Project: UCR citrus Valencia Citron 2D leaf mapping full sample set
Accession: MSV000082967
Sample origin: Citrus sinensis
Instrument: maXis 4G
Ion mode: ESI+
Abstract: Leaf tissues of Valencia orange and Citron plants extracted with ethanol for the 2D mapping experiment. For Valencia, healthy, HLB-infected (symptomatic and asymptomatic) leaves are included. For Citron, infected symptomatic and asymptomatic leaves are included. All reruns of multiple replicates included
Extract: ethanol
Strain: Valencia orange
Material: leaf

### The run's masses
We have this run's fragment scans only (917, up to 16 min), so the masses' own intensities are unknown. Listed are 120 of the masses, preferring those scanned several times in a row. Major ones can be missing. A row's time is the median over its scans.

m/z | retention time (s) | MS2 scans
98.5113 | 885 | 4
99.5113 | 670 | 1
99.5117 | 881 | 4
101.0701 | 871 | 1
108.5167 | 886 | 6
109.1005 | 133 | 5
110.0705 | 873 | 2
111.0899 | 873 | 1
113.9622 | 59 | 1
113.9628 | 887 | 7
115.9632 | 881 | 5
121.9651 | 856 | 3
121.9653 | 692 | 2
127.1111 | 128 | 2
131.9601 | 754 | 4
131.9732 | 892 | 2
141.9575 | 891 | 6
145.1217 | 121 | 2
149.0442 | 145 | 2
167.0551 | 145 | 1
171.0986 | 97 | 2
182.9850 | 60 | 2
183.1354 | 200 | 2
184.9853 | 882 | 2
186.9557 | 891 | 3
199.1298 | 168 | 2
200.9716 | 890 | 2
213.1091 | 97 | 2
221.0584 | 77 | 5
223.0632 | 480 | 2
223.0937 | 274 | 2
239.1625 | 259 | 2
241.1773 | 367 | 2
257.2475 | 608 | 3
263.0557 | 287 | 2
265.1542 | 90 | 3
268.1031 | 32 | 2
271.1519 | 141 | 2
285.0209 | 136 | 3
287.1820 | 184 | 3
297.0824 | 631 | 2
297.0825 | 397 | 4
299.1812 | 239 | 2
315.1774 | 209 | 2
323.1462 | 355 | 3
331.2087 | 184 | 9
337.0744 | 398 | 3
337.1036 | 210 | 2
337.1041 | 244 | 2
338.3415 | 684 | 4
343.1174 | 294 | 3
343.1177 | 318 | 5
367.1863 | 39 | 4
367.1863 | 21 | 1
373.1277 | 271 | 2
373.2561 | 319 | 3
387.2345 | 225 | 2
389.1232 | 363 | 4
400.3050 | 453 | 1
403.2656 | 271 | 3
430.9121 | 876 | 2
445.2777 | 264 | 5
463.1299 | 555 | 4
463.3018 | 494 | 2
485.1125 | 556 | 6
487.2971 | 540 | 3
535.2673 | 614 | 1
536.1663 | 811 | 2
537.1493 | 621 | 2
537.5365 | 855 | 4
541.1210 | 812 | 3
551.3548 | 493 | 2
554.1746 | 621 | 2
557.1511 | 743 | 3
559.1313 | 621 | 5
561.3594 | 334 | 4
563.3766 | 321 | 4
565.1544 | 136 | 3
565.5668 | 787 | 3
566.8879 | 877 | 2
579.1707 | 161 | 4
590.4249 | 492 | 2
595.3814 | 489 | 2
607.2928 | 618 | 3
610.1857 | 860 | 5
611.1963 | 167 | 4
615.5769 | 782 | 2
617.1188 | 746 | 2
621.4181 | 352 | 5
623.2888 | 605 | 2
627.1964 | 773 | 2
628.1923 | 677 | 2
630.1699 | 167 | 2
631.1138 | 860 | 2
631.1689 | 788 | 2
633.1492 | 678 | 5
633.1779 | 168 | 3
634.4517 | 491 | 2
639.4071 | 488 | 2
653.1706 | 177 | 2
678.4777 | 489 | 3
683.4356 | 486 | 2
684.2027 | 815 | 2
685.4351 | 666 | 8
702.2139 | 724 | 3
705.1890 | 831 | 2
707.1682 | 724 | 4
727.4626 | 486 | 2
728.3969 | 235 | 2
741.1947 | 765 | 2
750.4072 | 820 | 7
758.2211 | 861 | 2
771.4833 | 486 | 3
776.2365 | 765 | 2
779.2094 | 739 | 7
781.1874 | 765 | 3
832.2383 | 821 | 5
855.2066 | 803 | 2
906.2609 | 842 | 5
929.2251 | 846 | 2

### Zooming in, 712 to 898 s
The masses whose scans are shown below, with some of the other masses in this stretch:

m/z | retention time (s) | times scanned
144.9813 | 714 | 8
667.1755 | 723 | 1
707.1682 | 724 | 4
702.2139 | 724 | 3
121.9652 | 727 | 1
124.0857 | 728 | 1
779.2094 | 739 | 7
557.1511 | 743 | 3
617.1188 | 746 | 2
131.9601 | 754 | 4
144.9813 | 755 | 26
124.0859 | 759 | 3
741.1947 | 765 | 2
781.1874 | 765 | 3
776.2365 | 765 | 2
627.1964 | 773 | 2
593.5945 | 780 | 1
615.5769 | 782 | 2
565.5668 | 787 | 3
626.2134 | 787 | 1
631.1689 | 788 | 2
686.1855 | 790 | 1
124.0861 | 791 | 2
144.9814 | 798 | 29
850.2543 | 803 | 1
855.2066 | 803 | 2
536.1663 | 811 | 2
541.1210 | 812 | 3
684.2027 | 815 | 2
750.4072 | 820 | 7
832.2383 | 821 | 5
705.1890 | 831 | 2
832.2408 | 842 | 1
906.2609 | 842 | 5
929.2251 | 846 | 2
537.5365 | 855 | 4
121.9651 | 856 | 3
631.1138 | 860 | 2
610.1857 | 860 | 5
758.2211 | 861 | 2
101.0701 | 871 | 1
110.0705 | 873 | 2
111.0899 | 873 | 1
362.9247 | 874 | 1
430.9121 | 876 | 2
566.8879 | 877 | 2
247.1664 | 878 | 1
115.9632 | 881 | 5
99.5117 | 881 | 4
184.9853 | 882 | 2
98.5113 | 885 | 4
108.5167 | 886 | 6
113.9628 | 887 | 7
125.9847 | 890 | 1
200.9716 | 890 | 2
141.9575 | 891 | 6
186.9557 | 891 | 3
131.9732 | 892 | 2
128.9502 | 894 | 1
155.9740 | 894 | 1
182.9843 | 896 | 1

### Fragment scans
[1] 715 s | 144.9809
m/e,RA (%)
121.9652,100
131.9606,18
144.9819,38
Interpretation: Reads as inorganic or metal-containing ion. (p = 0.80)

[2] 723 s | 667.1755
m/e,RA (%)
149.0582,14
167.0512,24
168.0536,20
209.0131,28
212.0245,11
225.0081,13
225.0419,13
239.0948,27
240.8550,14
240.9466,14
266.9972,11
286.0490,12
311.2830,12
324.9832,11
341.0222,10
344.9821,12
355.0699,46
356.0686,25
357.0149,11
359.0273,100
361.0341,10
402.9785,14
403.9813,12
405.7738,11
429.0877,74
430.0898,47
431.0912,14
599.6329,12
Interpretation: Reads as siloxane background ion. This scan alone may not settle the call. (p = 0.93)

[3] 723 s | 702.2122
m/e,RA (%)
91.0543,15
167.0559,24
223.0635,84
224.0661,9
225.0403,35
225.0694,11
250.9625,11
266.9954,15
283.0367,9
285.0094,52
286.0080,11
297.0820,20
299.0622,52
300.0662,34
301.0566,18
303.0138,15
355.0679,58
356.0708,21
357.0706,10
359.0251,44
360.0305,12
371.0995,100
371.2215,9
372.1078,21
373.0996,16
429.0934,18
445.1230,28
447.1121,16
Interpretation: Reads as siloxane background ion. (p = 0.95)

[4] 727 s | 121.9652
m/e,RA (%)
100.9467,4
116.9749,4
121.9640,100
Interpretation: Reads as inorganic or metal-containing ion. This scan alone may not settle the call. (p = 0.54)

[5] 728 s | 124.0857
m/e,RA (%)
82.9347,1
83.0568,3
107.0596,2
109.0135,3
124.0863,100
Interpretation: Losses from the precursor: NH3 to 107.0596. Ion formula C6H10N3+; adduct and structure open. This scan alone may not settle the call.

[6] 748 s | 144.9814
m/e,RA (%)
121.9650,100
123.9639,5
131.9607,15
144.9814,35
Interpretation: Reads as inorganic or metal-containing ion. (p = 0.80)

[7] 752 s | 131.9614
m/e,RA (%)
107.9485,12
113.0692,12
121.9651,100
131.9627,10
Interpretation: Reads as inorganic or metal-containing ion. This scan alone may not settle the call. (p = 0.77)

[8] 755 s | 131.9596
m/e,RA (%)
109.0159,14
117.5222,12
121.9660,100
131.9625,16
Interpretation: Reads as inorganic or metal-containing ion. This scan alone may not settle the call. (p = 0.76)

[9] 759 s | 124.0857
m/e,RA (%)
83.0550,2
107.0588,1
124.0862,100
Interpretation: Losses from the precursor: NH3 to 107.0588. Ion formula probably C6H10N3+. This scan alone may not settle the call.

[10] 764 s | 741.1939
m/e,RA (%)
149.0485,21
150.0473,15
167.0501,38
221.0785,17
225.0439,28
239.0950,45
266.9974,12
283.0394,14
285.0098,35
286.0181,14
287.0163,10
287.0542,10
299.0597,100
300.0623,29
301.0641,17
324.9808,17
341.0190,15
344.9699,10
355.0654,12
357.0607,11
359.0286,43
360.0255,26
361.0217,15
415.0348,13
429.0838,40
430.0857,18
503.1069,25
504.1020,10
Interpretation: Reads as siloxane background ion. (p = 0.95)

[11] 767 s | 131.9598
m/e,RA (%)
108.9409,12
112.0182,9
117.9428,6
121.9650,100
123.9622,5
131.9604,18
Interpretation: Reads as inorganic or metal-containing ion. This scan alone may not settle the call. (p = 0.76)

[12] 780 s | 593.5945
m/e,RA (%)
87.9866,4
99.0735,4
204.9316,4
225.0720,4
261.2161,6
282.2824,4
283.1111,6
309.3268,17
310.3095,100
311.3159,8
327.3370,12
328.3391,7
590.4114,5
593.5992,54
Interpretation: Likely formula C38H76N2O2 ([M+H]+, ion C38H77N2O2+). This scan alone may not settle the call. (p = 0.75).
Candidates for C38H76N2O2 [M+H]+, with the chance of each:
  0.40 CCCCCCCCCCCCCCCCCC(=O)NCCNC(=O)CCCCCCCCCCCCCCCCC
  0.05 CC(C)CCCCCCCCCCCCCCC(=O)NCCNC(=O)CCCCCCCCCCCCCCC(C)C
  0.55 not listed

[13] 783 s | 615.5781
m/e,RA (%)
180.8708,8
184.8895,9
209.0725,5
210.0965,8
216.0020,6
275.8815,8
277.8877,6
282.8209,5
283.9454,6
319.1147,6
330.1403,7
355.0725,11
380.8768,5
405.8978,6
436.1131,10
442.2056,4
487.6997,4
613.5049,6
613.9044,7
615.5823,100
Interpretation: Appears at about the same time as scan 12, and the two masses fit one molecule, C38H76N2O2, as [M+H]+ there and [M+Na]+ here. That would make the ion C38H76N2NaO2+.

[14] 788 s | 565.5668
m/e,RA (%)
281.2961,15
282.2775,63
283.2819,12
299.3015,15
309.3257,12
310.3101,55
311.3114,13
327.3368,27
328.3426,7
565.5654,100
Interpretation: Likely N-[2-(hexadecanoylamino)ethyl]octadecanamide, CCCCCCCCCCCCCCCCCC(=O)NCCNC(=O)CCCCCCCCCCCCCCC or a close isomer (C36H72N2O2, [M+H]+). (p = 0.73) Likely class: Fatty Acyls.

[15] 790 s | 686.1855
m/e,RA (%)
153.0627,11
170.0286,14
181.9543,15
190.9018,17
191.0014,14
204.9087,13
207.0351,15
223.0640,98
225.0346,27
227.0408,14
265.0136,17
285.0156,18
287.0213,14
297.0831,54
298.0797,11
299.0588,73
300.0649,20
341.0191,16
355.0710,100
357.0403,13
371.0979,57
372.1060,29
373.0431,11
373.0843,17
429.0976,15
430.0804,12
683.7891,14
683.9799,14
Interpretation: Tentative formulas, best first: C29H37NO16P+ 0.53; C36H32NO13+ 0.14. Top candidate: [M+H]+ of C29H36NO16P. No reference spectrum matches.

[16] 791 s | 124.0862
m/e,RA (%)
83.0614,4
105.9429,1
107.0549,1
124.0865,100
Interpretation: Ion formula probably C6H10N3+. (p = 0.89)

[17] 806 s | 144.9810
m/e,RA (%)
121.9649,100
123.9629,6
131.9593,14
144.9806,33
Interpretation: Reads as inorganic or metal-containing ion. (p = 0.80)

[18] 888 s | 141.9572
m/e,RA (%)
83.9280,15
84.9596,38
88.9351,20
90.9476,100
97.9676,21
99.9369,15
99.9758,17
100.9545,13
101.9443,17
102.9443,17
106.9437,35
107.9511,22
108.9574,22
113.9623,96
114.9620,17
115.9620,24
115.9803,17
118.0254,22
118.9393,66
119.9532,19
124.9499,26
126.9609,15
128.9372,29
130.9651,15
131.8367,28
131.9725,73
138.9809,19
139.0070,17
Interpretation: Reads as inorganic or metal-containing ion. This scan alone may not settle the call. (p = 0.78)

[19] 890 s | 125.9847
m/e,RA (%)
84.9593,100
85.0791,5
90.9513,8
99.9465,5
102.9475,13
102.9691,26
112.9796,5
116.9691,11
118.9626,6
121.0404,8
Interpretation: Reads as inorganic or metal-containing ion. (p = 0.80)

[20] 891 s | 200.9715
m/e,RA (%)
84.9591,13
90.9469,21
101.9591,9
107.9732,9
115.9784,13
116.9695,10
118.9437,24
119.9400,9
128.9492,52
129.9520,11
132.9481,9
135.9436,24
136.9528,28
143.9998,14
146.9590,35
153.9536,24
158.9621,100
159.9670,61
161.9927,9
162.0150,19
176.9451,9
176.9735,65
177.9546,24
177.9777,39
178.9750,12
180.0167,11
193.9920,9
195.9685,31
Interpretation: Reads as inorganic or metal-containing ion. (p = 0.80)

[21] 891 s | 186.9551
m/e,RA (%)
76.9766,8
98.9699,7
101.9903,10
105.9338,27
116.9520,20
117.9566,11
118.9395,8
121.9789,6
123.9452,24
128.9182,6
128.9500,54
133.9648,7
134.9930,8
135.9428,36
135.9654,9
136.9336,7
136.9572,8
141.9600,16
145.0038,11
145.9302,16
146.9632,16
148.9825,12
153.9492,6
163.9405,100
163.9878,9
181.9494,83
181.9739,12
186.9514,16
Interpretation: Reads as inorganic or metal-containing ion. (p = 0.80)

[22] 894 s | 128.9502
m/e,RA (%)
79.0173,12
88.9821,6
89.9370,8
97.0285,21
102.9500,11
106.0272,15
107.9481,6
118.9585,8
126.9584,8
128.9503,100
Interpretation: Likely formula C2H2Cl2O2 ([M+H]+, ion C2H3Cl2O2+).

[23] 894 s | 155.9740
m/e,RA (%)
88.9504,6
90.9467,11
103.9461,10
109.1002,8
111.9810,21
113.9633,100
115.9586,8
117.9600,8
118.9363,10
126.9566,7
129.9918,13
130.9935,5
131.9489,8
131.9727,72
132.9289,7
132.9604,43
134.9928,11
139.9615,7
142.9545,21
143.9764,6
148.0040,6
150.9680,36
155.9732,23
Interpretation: Reads as inorganic or metal-containing ion. (p = 0.80)

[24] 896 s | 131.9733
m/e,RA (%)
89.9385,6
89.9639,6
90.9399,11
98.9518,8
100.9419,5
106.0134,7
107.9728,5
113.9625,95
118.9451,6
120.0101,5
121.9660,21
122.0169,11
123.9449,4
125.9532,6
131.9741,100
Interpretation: Reads as inorganic or metal-containing ion. (p = 0.80)

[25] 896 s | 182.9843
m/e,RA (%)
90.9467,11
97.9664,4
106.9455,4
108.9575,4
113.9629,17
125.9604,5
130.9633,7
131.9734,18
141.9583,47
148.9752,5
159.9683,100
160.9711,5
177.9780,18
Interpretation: Reads as inorganic or metal-containing ion. (p = 0.80)

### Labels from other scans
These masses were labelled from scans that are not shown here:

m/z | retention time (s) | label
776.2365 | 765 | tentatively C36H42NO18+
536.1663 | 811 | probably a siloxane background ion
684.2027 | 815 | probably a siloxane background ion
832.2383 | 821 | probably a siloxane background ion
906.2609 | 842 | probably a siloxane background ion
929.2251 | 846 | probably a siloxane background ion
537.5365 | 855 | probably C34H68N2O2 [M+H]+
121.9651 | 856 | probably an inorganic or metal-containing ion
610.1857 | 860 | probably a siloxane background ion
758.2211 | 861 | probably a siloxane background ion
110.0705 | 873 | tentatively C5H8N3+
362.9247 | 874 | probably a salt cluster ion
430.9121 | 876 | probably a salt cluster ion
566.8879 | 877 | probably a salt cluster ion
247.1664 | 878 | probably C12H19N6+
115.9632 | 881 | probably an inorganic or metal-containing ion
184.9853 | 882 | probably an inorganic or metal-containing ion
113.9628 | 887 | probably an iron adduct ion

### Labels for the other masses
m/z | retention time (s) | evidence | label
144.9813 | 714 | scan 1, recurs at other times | probably an inorganic or metal-containing ion (perhaps background, or a peak's tail)
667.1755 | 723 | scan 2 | probably a siloxane background ion
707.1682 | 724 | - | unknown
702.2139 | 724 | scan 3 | probably a siloxane background ion
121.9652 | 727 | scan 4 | probably an inorganic or metal-containing ion
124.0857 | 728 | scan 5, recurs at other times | probably C6H10N3+ (perhaps background, or a peak's tail)
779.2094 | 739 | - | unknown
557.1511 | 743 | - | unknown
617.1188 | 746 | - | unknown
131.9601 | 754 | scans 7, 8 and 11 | probably an inorganic or metal-containing ion
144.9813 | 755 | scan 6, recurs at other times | probably an inorganic or metal-containing ion (perhaps background, or a peak's tail)
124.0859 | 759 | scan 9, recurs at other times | tentatively C6H10N3+ (perhaps background, or a peak's tail)
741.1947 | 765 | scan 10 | probably a siloxane background ion
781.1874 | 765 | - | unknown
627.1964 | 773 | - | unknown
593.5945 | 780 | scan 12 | probably C38H76N2O2 [M+H]+
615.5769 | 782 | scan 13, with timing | probably [M+Na]+ of the molecule that gives 593.5945 (C38H76N2O2)
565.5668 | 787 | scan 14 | likely N-[2-(hexadecanoylamino)ethyl]octadecanamide or an isomer, C36H72N2O2 [M+H]+, usually a lab contaminant
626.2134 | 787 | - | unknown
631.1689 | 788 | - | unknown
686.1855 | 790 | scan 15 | unknown
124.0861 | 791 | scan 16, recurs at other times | tentatively C6H10N3+ (perhaps background, or a peak's tail)
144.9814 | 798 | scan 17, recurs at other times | probably an inorganic or metal-containing ion (perhaps background, or a peak's tail)
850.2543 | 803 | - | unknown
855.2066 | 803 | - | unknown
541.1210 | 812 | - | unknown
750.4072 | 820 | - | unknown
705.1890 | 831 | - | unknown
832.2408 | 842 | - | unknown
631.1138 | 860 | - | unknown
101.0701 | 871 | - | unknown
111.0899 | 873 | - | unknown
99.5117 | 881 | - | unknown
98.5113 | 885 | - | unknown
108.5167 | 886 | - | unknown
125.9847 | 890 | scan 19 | probably an inorganic or metal-containing ion
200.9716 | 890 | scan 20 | probably an inorganic or metal-containing ion
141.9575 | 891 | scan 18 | probably an inorganic or metal-containing ion
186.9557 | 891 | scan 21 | probably an inorganic or metal-containing ion
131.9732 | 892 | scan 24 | probably an inorganic or metal-containing ion
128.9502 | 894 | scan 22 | probably C2H2Cl2O2 [M+H]+
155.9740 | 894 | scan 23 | probably an inorganic or metal-containing ion
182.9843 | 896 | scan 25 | probably an inorganic or metal-containing ion

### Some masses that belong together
- At 780 s, 2 masses probably come from one molecule, C38H76N2O2: 593.5945 [M+H]+ and 615.5769 [M+Na]+.